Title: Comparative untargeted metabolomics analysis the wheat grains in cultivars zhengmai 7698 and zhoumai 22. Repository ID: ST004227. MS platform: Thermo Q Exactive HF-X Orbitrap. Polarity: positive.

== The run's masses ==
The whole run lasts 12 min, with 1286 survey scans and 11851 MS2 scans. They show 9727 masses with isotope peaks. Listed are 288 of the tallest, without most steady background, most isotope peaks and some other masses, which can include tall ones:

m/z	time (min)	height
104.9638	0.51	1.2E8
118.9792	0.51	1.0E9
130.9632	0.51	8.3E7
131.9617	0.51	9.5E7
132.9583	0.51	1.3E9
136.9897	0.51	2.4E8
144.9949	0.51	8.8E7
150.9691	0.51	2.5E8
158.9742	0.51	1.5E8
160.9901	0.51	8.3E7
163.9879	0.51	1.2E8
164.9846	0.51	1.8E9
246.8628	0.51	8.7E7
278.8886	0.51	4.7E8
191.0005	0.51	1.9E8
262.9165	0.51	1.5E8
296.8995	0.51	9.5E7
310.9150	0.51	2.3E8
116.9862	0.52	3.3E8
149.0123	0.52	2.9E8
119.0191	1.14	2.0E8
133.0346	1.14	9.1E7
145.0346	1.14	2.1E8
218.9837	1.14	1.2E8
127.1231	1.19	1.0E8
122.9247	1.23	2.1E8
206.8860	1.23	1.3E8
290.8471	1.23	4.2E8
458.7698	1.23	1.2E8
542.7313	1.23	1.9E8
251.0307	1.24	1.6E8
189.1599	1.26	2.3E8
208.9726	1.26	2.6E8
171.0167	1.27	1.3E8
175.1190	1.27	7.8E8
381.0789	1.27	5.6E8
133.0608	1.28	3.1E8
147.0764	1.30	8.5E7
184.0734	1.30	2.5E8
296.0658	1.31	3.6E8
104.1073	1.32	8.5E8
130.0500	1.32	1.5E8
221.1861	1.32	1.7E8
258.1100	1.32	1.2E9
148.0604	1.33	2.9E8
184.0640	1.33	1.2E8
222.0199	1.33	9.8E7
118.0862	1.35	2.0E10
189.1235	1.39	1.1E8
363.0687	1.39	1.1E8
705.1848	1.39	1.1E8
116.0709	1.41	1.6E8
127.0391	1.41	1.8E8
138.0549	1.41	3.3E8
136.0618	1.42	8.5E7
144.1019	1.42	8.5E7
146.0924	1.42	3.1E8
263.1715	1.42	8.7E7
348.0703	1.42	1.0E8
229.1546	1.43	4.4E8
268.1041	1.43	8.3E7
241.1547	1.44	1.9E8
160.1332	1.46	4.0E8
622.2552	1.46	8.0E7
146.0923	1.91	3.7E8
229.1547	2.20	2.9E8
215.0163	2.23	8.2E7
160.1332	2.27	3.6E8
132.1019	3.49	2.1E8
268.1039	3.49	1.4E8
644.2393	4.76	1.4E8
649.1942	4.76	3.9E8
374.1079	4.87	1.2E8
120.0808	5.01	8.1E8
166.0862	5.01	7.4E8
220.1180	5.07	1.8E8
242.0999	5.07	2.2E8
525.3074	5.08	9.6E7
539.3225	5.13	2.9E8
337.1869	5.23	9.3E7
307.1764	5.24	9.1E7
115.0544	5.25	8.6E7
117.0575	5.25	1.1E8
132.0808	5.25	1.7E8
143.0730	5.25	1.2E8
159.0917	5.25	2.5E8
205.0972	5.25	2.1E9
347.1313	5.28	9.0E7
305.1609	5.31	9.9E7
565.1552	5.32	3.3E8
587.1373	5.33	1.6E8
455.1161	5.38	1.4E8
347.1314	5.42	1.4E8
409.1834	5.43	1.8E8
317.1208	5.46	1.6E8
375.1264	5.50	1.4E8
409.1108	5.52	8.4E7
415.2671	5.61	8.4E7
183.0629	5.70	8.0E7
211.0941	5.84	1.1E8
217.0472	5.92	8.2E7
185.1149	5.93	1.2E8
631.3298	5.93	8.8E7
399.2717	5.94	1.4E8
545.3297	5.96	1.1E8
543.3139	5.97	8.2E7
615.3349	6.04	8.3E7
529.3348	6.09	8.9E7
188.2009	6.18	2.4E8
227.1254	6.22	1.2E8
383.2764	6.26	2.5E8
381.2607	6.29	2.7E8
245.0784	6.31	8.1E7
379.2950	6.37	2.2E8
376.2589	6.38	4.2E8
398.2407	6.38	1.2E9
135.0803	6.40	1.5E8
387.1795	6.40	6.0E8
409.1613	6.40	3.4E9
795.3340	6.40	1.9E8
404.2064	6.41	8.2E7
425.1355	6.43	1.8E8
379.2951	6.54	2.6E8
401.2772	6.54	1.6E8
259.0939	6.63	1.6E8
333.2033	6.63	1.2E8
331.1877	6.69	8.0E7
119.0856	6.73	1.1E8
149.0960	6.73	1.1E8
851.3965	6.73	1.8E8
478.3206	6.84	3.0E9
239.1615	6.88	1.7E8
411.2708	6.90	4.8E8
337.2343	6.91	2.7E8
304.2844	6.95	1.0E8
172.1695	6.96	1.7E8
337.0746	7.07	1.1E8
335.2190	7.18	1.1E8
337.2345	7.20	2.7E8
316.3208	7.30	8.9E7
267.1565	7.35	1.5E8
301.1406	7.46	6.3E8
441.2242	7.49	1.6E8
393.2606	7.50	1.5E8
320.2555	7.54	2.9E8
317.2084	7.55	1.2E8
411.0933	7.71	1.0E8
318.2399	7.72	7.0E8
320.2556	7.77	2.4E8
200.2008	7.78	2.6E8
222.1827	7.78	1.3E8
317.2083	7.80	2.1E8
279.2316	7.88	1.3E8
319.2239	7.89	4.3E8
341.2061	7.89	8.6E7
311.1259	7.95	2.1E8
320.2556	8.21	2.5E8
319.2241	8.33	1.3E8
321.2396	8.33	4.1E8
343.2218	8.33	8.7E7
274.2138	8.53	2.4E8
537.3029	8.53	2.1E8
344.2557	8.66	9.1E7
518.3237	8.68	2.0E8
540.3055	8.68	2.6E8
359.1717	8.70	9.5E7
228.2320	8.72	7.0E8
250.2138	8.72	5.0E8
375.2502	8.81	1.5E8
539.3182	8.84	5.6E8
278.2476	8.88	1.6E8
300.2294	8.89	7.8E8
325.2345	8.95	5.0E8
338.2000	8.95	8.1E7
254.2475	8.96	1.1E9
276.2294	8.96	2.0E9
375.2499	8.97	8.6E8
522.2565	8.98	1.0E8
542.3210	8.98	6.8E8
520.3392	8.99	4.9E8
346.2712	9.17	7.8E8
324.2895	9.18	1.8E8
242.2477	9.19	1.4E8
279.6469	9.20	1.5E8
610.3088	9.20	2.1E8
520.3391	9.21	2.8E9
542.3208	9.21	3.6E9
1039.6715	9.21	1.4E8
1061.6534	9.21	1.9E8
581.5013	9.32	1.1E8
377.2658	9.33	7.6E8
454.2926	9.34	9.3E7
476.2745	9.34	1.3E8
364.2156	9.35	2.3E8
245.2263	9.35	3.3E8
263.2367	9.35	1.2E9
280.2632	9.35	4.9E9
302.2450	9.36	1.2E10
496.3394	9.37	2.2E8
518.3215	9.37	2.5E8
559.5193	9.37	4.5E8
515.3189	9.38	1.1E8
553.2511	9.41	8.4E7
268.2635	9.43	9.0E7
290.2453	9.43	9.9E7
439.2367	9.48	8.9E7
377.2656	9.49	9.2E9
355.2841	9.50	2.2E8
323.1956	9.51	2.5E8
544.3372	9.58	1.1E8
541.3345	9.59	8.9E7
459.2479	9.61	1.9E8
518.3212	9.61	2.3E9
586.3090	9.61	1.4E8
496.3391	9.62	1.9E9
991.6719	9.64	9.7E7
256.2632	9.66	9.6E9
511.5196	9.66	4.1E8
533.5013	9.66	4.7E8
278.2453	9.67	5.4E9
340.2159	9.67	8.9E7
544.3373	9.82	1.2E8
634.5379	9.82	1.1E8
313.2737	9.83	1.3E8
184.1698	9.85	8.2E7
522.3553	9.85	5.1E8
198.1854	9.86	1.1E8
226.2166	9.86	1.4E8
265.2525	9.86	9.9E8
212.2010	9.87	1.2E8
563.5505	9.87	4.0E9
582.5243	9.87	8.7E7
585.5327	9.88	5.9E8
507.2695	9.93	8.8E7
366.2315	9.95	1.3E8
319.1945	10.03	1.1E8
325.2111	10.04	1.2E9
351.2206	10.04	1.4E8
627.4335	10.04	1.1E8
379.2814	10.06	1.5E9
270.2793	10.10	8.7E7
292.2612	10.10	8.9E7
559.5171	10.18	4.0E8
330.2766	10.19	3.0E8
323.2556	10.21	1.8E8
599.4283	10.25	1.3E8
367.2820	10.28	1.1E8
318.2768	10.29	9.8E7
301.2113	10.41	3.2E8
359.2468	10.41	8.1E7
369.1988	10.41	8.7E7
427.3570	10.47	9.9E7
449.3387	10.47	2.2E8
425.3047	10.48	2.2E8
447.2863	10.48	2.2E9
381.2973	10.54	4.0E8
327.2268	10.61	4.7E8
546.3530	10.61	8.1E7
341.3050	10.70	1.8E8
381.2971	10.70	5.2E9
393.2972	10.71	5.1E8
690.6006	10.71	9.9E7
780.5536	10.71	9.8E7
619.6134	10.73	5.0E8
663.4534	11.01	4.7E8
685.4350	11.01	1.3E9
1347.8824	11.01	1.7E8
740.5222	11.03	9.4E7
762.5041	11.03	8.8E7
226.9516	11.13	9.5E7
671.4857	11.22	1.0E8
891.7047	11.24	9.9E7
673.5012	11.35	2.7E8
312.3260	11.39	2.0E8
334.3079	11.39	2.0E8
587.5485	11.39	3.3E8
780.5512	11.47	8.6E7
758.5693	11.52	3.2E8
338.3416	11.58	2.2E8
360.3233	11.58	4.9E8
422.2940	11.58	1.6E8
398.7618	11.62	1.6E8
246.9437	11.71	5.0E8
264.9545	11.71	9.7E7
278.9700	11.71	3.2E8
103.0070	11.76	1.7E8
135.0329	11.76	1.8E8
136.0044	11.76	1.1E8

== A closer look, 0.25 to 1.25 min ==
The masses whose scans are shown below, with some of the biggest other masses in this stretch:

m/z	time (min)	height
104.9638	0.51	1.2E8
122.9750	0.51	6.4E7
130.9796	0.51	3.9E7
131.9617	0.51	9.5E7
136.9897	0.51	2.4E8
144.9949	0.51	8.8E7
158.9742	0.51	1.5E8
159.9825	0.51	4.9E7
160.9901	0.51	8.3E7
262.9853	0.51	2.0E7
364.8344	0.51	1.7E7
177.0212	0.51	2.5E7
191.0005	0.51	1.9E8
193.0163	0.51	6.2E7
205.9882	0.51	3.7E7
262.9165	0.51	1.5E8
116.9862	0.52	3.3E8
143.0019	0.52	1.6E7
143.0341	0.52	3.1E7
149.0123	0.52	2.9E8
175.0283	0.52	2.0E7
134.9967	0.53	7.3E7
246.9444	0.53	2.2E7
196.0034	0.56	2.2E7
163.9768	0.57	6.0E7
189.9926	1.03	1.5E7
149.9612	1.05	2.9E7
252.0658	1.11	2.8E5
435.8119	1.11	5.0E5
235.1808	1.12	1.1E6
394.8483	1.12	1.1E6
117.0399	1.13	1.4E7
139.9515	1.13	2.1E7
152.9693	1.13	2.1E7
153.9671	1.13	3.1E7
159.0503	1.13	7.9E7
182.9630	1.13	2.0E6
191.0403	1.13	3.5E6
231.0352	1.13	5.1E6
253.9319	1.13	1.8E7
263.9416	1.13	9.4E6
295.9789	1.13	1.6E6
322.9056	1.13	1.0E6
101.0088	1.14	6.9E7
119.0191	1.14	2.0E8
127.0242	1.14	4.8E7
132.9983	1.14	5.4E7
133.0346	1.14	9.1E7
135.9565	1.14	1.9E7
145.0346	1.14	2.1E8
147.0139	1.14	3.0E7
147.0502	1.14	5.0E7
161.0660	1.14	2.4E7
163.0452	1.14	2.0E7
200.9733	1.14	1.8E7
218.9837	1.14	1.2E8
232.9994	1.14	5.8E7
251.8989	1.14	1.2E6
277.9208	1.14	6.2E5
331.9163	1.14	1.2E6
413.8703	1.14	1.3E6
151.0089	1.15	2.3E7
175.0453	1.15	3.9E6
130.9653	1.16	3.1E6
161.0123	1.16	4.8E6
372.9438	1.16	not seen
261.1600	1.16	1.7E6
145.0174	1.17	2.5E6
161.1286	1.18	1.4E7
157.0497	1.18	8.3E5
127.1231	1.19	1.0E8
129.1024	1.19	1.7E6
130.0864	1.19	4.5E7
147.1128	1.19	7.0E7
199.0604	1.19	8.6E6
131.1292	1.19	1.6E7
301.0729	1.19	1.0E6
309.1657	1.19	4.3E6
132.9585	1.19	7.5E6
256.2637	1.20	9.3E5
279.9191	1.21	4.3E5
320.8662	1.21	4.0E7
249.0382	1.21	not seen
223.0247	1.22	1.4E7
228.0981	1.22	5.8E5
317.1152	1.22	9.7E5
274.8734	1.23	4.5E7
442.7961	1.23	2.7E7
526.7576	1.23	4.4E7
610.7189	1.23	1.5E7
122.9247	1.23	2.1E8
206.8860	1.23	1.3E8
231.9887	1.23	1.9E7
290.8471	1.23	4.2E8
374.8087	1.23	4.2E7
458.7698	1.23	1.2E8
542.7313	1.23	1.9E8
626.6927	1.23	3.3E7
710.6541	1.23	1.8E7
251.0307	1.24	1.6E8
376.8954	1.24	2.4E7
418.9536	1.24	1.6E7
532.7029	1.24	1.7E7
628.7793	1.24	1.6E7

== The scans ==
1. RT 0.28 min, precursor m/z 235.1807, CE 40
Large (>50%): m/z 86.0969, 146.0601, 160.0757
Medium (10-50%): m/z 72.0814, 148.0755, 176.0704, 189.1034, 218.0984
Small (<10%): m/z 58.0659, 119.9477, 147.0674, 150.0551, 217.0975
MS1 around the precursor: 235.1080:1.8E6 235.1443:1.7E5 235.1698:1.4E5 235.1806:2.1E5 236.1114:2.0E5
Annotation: Tentative composition C14H23N2O+. The spectrum may be mixed.

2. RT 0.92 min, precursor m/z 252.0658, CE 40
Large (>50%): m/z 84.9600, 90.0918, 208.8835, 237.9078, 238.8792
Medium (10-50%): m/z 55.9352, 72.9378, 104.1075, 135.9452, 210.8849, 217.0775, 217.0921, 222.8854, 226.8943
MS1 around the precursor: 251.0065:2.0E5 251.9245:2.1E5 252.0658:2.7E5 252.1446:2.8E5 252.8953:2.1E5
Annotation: Low-mass fragments fit 104.1075 C5H14NO+, 90.0918 C4H12NO+. Possible markers: 104.1075 (choline). The spectrum may be mixed.

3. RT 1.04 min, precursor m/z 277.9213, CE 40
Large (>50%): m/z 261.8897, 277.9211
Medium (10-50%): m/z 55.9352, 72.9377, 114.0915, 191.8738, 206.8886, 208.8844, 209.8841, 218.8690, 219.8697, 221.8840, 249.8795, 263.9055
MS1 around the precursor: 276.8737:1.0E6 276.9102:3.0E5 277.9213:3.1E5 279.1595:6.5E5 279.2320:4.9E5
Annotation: Likely inorganic or metal-containing ion. Confidence 0.80. The spectrum may be mixed.

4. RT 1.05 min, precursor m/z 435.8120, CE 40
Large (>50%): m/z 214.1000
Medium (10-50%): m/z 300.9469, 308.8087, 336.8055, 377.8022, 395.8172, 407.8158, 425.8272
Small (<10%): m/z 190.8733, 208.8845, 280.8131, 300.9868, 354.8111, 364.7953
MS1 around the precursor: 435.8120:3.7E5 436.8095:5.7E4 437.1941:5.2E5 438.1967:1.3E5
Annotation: Likely inorganic or metal-containing ion. Confidence 0.65.

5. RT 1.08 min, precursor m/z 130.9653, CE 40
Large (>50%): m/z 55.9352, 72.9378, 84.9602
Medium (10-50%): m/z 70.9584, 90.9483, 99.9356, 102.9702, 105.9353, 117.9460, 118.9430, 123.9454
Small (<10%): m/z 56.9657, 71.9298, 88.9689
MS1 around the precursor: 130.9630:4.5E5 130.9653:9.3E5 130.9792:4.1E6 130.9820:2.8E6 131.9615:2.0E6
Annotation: Likely inorganic or metal-containing ion. Confidence 0.80. The spectrum may be mixed.

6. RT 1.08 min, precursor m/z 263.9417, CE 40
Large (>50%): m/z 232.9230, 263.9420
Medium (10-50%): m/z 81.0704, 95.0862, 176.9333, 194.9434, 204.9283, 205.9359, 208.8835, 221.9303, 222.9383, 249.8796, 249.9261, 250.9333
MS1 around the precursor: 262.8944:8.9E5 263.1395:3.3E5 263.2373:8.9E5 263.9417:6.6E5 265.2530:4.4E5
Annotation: Likely inorganic or metal-containing ion. Confidence 0.80. The spectrum may be mixed.

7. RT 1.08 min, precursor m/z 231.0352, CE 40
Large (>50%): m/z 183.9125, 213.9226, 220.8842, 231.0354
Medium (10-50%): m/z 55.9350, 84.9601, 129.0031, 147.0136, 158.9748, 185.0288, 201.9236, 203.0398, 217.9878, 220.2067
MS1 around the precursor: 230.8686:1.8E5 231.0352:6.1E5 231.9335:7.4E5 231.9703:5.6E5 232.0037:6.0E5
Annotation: Mass differences fit CO to 203.0398. The spectrum may be mixed.

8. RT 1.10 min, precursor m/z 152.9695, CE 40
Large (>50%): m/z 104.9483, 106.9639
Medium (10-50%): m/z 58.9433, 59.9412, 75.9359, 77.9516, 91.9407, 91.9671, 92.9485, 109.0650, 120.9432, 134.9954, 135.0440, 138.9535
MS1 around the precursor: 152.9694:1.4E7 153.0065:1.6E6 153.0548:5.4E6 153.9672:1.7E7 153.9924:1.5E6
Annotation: Likely inorganic or metal-containing ion. Confidence 0.80.

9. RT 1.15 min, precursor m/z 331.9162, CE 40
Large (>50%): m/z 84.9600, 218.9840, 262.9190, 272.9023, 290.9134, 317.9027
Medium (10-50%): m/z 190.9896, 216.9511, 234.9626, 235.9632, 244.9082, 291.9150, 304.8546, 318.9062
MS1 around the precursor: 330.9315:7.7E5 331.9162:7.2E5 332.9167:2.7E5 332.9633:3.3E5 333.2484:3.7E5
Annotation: Likely inorganic or metal-containing ion. Confidence 0.80.

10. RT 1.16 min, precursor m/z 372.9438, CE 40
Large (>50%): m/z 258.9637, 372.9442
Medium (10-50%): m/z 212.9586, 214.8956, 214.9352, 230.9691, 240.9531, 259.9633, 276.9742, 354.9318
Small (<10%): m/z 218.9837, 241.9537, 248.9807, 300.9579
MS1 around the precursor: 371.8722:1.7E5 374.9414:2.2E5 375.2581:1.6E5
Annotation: Likely inorganic or metal-containing ion. Confidence 0.80.

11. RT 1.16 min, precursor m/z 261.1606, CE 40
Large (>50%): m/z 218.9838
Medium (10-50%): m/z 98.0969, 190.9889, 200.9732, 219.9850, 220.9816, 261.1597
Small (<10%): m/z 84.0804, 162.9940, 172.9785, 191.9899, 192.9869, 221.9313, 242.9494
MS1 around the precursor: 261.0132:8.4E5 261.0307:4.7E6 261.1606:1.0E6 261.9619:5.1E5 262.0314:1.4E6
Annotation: Tentative composition C15H21N2O2+. This scan alone may not settle the call. Some main peaks are unassigned, so the spectrum may be mixed. The spectrum may be mixed.

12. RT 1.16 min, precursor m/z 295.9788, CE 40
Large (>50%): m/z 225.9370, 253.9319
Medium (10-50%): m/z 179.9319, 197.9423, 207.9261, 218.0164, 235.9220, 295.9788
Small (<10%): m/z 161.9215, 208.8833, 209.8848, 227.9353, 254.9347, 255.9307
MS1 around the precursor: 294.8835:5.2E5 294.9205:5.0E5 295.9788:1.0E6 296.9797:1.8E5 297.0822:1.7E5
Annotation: Likely inorganic or metal-containing ion. Confidence 0.80.

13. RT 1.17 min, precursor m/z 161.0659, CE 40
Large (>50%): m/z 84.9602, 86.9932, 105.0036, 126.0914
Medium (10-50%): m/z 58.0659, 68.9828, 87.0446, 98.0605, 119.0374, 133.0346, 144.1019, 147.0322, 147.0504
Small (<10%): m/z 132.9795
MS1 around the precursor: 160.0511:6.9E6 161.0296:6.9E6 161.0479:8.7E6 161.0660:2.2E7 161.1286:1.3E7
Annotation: Probably not a sample metabolite as such: magnesium adduct ion, MgC5H13O4+. Confidence 0.78. The spectrum may be mixed.

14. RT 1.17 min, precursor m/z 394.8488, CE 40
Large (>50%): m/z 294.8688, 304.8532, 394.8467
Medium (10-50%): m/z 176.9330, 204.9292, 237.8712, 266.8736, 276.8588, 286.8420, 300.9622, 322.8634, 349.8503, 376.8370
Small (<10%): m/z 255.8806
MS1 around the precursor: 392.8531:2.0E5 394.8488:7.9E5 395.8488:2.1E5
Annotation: Likely inorganic or metal-containing ion. Confidence 0.80.

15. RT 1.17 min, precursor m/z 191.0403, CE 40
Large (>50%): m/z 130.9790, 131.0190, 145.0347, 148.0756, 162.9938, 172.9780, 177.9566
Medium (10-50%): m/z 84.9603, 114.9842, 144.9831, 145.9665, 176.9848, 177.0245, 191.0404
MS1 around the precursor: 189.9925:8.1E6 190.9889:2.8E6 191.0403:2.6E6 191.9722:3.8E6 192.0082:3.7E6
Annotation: Mass differences fit CH2O2 to 145.0347, C2H4O2 to 131.0190. The spectrum may be mixed.

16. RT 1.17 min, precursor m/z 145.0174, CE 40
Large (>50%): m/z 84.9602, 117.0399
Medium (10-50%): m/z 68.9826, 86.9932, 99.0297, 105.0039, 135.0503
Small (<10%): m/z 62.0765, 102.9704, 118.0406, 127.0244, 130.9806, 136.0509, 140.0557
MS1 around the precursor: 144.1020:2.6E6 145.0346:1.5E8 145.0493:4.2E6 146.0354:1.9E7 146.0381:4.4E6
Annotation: Likely inorganic or metal-containing ion. This scan alone may not settle the call. Confidence 0.78. The spectrum may be mixed.

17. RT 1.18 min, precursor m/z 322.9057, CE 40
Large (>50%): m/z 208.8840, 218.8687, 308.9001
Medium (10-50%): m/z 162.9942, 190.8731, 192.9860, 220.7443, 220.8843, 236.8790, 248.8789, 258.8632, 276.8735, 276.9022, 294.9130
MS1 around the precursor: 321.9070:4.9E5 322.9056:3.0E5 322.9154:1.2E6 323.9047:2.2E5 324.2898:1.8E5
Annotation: Likely inorganic or metal-containing ion. Confidence 0.65. The spectrum may be mixed.

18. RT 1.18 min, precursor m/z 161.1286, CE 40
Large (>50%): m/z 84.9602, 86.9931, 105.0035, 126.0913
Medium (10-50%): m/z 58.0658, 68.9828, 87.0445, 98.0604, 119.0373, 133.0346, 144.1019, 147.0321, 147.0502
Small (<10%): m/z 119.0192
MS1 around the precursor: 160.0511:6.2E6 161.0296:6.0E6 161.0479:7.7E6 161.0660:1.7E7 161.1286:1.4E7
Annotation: The ion is C7H17N2O2+. Some main peaks are unassigned, so the spectrum may be mixed. The spectrum may be mixed.

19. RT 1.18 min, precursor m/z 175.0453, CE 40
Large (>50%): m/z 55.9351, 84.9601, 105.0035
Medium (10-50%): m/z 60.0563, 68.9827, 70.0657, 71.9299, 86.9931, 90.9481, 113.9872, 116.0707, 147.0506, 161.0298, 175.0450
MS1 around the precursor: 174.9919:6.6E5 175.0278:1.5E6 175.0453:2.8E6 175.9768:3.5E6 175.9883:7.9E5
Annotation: No annotation. The spectrum may be mixed.

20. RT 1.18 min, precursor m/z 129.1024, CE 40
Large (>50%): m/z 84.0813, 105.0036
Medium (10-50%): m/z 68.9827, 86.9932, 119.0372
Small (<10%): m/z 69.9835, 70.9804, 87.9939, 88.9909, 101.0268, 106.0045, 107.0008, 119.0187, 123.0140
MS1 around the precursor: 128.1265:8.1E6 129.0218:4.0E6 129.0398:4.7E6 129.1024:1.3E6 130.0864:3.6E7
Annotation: The ion is C6H13N2O+. This ion alone may not settle the call. Some main peaks are unassigned, so the spectrum may be mixed. The spectrum may be mixed.

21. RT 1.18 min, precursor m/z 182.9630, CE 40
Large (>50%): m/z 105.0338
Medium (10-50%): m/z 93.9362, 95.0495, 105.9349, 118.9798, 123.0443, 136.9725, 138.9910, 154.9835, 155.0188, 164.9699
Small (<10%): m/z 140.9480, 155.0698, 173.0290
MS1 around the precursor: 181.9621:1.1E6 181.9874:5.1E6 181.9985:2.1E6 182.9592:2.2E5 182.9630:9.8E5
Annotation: No confident match or formula. The spectrum may be mixed.

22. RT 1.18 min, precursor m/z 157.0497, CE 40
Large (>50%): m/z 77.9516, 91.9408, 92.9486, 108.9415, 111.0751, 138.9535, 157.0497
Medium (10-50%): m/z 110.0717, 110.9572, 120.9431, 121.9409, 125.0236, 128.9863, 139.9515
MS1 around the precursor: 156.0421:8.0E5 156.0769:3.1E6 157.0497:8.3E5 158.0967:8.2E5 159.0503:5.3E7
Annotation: Mass differences fit CH4O to 125.0236. Low-mass fragments fit 125.0236 C6H5O3+. The spectrum may be mixed.

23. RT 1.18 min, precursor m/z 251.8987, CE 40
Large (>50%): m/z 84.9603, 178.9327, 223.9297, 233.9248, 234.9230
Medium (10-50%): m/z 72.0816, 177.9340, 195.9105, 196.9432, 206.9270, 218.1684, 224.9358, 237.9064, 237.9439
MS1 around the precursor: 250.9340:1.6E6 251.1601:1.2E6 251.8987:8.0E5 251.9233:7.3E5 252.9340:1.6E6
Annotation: Likely inorganic or metal-containing ion. Confidence 0.80. The spectrum may be mixed.

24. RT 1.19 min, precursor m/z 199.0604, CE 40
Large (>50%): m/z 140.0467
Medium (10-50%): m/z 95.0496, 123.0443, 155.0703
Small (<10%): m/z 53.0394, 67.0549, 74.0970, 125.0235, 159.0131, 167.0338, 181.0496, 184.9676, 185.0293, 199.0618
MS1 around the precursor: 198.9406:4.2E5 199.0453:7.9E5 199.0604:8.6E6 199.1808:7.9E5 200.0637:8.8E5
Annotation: Level 2: Syringic acid | C9H10O5 | [M+H]+ | COc1cc(C(=O)O)cc(OC)c1O.
Annotated peaks:
  53.0394 C4H5+
  67.0549 C5H7+
  95.0496 C6H7O+
  123.0443 C7H7O2+ (loss of C2H4O3)
  125.0235 C6H5O3+ (loss of C3H6O2)
  140.0467 C7H8O3+•
  155.0703 C8H11O3+ (loss of CO2)
  167.0338 C8H7O4+ (loss of CH4O)
  181.0496 C9H9O4+ (loss of H2O)
  199.0618 precursor

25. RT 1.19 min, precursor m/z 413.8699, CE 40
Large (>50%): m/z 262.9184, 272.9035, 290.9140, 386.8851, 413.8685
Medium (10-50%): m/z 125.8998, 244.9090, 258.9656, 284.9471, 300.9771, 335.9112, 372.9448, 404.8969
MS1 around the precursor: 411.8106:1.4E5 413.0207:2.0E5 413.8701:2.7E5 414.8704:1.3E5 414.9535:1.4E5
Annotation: Likely inorganic or metal-containing ion. Confidence 0.65.

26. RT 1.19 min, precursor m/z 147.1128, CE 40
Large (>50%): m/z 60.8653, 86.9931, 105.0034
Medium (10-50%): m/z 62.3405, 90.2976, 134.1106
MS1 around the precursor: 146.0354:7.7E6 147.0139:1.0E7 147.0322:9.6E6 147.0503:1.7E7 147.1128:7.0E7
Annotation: The ion is C6H15N2O2+. Some main peaks are unassigned, so the spectrum may be mixed.

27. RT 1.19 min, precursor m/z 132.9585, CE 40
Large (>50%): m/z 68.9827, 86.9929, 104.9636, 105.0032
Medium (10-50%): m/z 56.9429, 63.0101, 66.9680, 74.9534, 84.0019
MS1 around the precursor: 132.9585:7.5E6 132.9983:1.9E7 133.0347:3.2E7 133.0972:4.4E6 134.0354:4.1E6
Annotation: Likely inorganic or metal-containing ion. This scan alone may not settle the call. Confidence 0.78. The spectrum may be mixed.

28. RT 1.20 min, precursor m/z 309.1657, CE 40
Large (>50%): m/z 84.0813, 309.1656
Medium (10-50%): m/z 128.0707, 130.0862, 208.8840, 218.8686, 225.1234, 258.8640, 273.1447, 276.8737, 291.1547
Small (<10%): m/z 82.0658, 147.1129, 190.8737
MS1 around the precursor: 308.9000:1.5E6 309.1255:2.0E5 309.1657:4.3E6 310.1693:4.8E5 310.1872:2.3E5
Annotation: Formula C12H24N2O7, ion [M+H]+. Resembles fructosyl-lysine (NC(CCCCNCC(=O)C(O)C(O)C(O)CO)C(=O)O) but not peak for peak; possibly an isomer.
Annotated peaks:
  82.0658 C5H8N+
  84.0813 C5H10N+
  128.0707 C6H10NO2+
  130.0862 C6H12NO2+
  147.1129 C6H15N2O2+
  225.1234 C11H17N2O3+
  273.1447 C12H21N2O5+ (loss of 2 H2O)
  291.1547 C12H23N2O6+ (loss of H2O)
  309.1656 precursor

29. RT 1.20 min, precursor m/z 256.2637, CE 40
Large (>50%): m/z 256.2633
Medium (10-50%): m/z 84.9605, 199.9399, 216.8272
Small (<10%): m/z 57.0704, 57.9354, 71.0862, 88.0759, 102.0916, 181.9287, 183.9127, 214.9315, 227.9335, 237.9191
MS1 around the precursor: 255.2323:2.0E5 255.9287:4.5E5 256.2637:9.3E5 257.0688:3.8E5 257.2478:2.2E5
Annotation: Tentative composition C16H34NO+. This scan alone may not settle the call.

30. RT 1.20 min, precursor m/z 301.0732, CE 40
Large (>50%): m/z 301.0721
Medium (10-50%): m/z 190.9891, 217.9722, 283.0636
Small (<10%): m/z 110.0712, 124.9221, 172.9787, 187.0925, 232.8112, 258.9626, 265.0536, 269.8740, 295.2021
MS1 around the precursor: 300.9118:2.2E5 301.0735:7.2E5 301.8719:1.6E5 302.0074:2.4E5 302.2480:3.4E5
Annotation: Mass differences fit H2O to 283.0636. Low-mass fragments fit 110.0712 C5H8N3+. The spectrum may be mixed.

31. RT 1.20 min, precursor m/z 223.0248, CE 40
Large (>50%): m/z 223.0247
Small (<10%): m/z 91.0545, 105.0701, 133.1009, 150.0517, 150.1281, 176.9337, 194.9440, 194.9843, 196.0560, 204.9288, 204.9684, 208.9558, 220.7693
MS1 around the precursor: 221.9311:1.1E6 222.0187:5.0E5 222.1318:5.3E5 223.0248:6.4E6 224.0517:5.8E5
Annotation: Unassigned.

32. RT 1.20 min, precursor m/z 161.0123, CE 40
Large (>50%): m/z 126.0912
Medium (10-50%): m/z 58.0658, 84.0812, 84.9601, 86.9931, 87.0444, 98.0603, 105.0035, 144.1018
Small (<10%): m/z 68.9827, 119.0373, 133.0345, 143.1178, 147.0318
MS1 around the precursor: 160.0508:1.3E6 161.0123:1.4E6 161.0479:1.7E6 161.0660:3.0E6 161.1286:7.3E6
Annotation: Unassigned. The spectrum may be mixed.

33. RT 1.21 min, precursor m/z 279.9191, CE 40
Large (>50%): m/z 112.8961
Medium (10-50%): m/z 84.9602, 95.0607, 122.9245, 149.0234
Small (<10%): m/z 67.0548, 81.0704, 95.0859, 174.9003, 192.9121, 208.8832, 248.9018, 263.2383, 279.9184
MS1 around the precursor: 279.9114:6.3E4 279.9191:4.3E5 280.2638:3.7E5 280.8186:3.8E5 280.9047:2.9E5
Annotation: Likely inorganic or metal-containing ion. Confidence 0.80. The spectrum may be mixed.

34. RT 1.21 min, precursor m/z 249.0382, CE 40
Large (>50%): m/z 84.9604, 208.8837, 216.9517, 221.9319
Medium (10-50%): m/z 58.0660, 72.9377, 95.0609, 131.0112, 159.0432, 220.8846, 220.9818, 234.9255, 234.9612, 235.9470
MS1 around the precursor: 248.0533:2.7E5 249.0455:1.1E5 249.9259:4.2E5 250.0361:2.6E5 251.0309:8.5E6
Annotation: Likely inorganic or metal-containing ion. Confidence 0.80.

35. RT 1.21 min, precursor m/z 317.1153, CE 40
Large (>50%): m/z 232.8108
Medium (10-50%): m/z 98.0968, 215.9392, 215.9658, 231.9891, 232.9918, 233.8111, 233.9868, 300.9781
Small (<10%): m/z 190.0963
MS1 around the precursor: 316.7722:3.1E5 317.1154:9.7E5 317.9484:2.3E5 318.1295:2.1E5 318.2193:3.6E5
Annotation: Tentative composition C16H22KO4+. This ion alone may not settle the call. Some main peaks are unassigned, so the spectrum may be mixed.

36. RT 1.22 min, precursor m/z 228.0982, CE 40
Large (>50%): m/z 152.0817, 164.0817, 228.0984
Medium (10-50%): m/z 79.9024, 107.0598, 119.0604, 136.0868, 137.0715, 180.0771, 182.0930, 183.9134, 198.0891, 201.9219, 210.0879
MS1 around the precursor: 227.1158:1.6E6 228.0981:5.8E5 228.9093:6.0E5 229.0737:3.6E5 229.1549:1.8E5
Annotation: The ion is C9H14N3O4+. Confidence 0.97.
Annotated peaks:
  107.0598 C6H7N2+
  119.0604 C7H7N2+
  136.0868 C7H10N3+ (loss of C2H4O4)
  137.0715 C7H9N2O+ (loss of C2H5NO3)
  152.0817 C7H10N3O+ (loss of C2H4O3)
  164.0817 C8H10N3O+ (loss of CH2O2 + H2O)
  180.0771 C8H10N3O2+ (loss of CH4O2)
  182.0930 C8H12N3O2+ (loss of CH2O2)
  210.0879 C9H12N3O3+ (loss of H2O)
  228.0984 precursor

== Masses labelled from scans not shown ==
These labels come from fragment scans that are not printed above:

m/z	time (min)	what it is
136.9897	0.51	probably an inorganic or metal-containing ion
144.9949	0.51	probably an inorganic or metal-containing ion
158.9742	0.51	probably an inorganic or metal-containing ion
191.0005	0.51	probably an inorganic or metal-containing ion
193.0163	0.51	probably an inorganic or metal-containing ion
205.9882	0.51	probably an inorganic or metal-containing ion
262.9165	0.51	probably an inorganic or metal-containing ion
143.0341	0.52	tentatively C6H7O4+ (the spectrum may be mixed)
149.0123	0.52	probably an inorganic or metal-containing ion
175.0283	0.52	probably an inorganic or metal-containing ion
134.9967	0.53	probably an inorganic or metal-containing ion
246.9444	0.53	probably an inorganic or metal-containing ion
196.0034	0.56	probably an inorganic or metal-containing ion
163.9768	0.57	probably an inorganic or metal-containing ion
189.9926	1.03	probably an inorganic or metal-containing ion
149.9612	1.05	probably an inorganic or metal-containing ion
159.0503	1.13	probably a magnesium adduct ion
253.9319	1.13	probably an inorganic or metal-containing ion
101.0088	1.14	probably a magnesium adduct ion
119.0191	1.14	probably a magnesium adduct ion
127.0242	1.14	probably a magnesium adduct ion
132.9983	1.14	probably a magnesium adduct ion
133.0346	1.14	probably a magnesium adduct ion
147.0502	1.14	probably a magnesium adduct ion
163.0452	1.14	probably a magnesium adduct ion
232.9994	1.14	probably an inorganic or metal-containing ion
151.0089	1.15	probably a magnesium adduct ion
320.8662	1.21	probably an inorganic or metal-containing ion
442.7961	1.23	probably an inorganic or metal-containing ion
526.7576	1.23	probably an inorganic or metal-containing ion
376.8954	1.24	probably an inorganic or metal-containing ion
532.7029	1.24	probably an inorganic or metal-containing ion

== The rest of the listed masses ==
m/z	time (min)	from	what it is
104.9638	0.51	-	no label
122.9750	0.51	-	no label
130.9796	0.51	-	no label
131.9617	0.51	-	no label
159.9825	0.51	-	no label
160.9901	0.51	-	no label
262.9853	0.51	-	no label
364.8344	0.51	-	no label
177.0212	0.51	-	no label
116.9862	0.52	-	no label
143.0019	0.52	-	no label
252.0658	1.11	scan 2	no label
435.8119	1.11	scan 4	probably an inorganic or metal-containing ion
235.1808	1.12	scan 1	tentatively C14H23N2O+ (the spectrum may be mixed)
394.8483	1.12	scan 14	probably an inorganic or metal-containing ion
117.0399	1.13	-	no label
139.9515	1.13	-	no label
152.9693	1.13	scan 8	probably an inorganic or metal-containing ion
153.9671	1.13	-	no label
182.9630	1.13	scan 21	no label
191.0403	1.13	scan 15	no label
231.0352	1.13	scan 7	no label
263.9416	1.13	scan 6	probably an inorganic or metal-containing ion
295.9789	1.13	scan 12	probably an inorganic or metal-containing ion
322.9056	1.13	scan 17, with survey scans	probably an isotope peak of 320.9091
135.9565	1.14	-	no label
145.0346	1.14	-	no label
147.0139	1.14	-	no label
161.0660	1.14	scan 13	probably a magnesium adduct ion
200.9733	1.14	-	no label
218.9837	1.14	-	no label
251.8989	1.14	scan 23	probably an inorganic or metal-containing ion
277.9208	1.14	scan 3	probably an inorganic or metal-containing ion
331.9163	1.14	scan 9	probably an inorganic or metal-containing ion
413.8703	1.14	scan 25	probably an inorganic or metal-containing ion
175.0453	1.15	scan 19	no label
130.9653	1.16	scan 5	probably an inorganic or metal-containing ion
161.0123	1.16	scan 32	no label
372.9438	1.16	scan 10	probably an inorganic or metal-containing ion (not in the survey scan, so doubtful)
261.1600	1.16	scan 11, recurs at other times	tentatively C15H21N2O2+ (the spectrum may be mixed) (perhaps background, or a peak's tail)
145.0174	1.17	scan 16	probably an inorganic or metal-containing ion
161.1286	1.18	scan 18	probably C7H17N2O2+ (the spectrum may be mixed)
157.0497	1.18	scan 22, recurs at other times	no label (perhaps background, or a peak's tail)
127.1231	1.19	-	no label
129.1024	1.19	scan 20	probably C6H13N2O+ (the spectrum may be mixed)
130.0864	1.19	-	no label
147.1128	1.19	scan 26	probably C6H15N2O2+ (the spectrum may be mixed)
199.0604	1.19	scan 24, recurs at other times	putatively Syringic acid, C9H10O5 [M+H]+ (perhaps background, or a peak's tail)
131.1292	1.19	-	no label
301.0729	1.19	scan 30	no label
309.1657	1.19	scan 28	tentatively fructosyl-lysine or an isomer, C12H24N2O7 [M+H]+
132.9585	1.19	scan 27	probably an inorganic or metal-containing ion
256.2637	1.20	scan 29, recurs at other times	tentatively C16H34NO+ (perhaps background, or a peak's tail)
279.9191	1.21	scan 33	probably an inorganic or metal-containing ion
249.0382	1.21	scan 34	probably an inorganic or metal-containing ion (not in the survey scan, so doubtful)
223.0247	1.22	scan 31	no label
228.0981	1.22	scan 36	C9H14N3O4+
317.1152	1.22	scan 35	tentatively C16H22KO4+ (the spectrum may be mixed)
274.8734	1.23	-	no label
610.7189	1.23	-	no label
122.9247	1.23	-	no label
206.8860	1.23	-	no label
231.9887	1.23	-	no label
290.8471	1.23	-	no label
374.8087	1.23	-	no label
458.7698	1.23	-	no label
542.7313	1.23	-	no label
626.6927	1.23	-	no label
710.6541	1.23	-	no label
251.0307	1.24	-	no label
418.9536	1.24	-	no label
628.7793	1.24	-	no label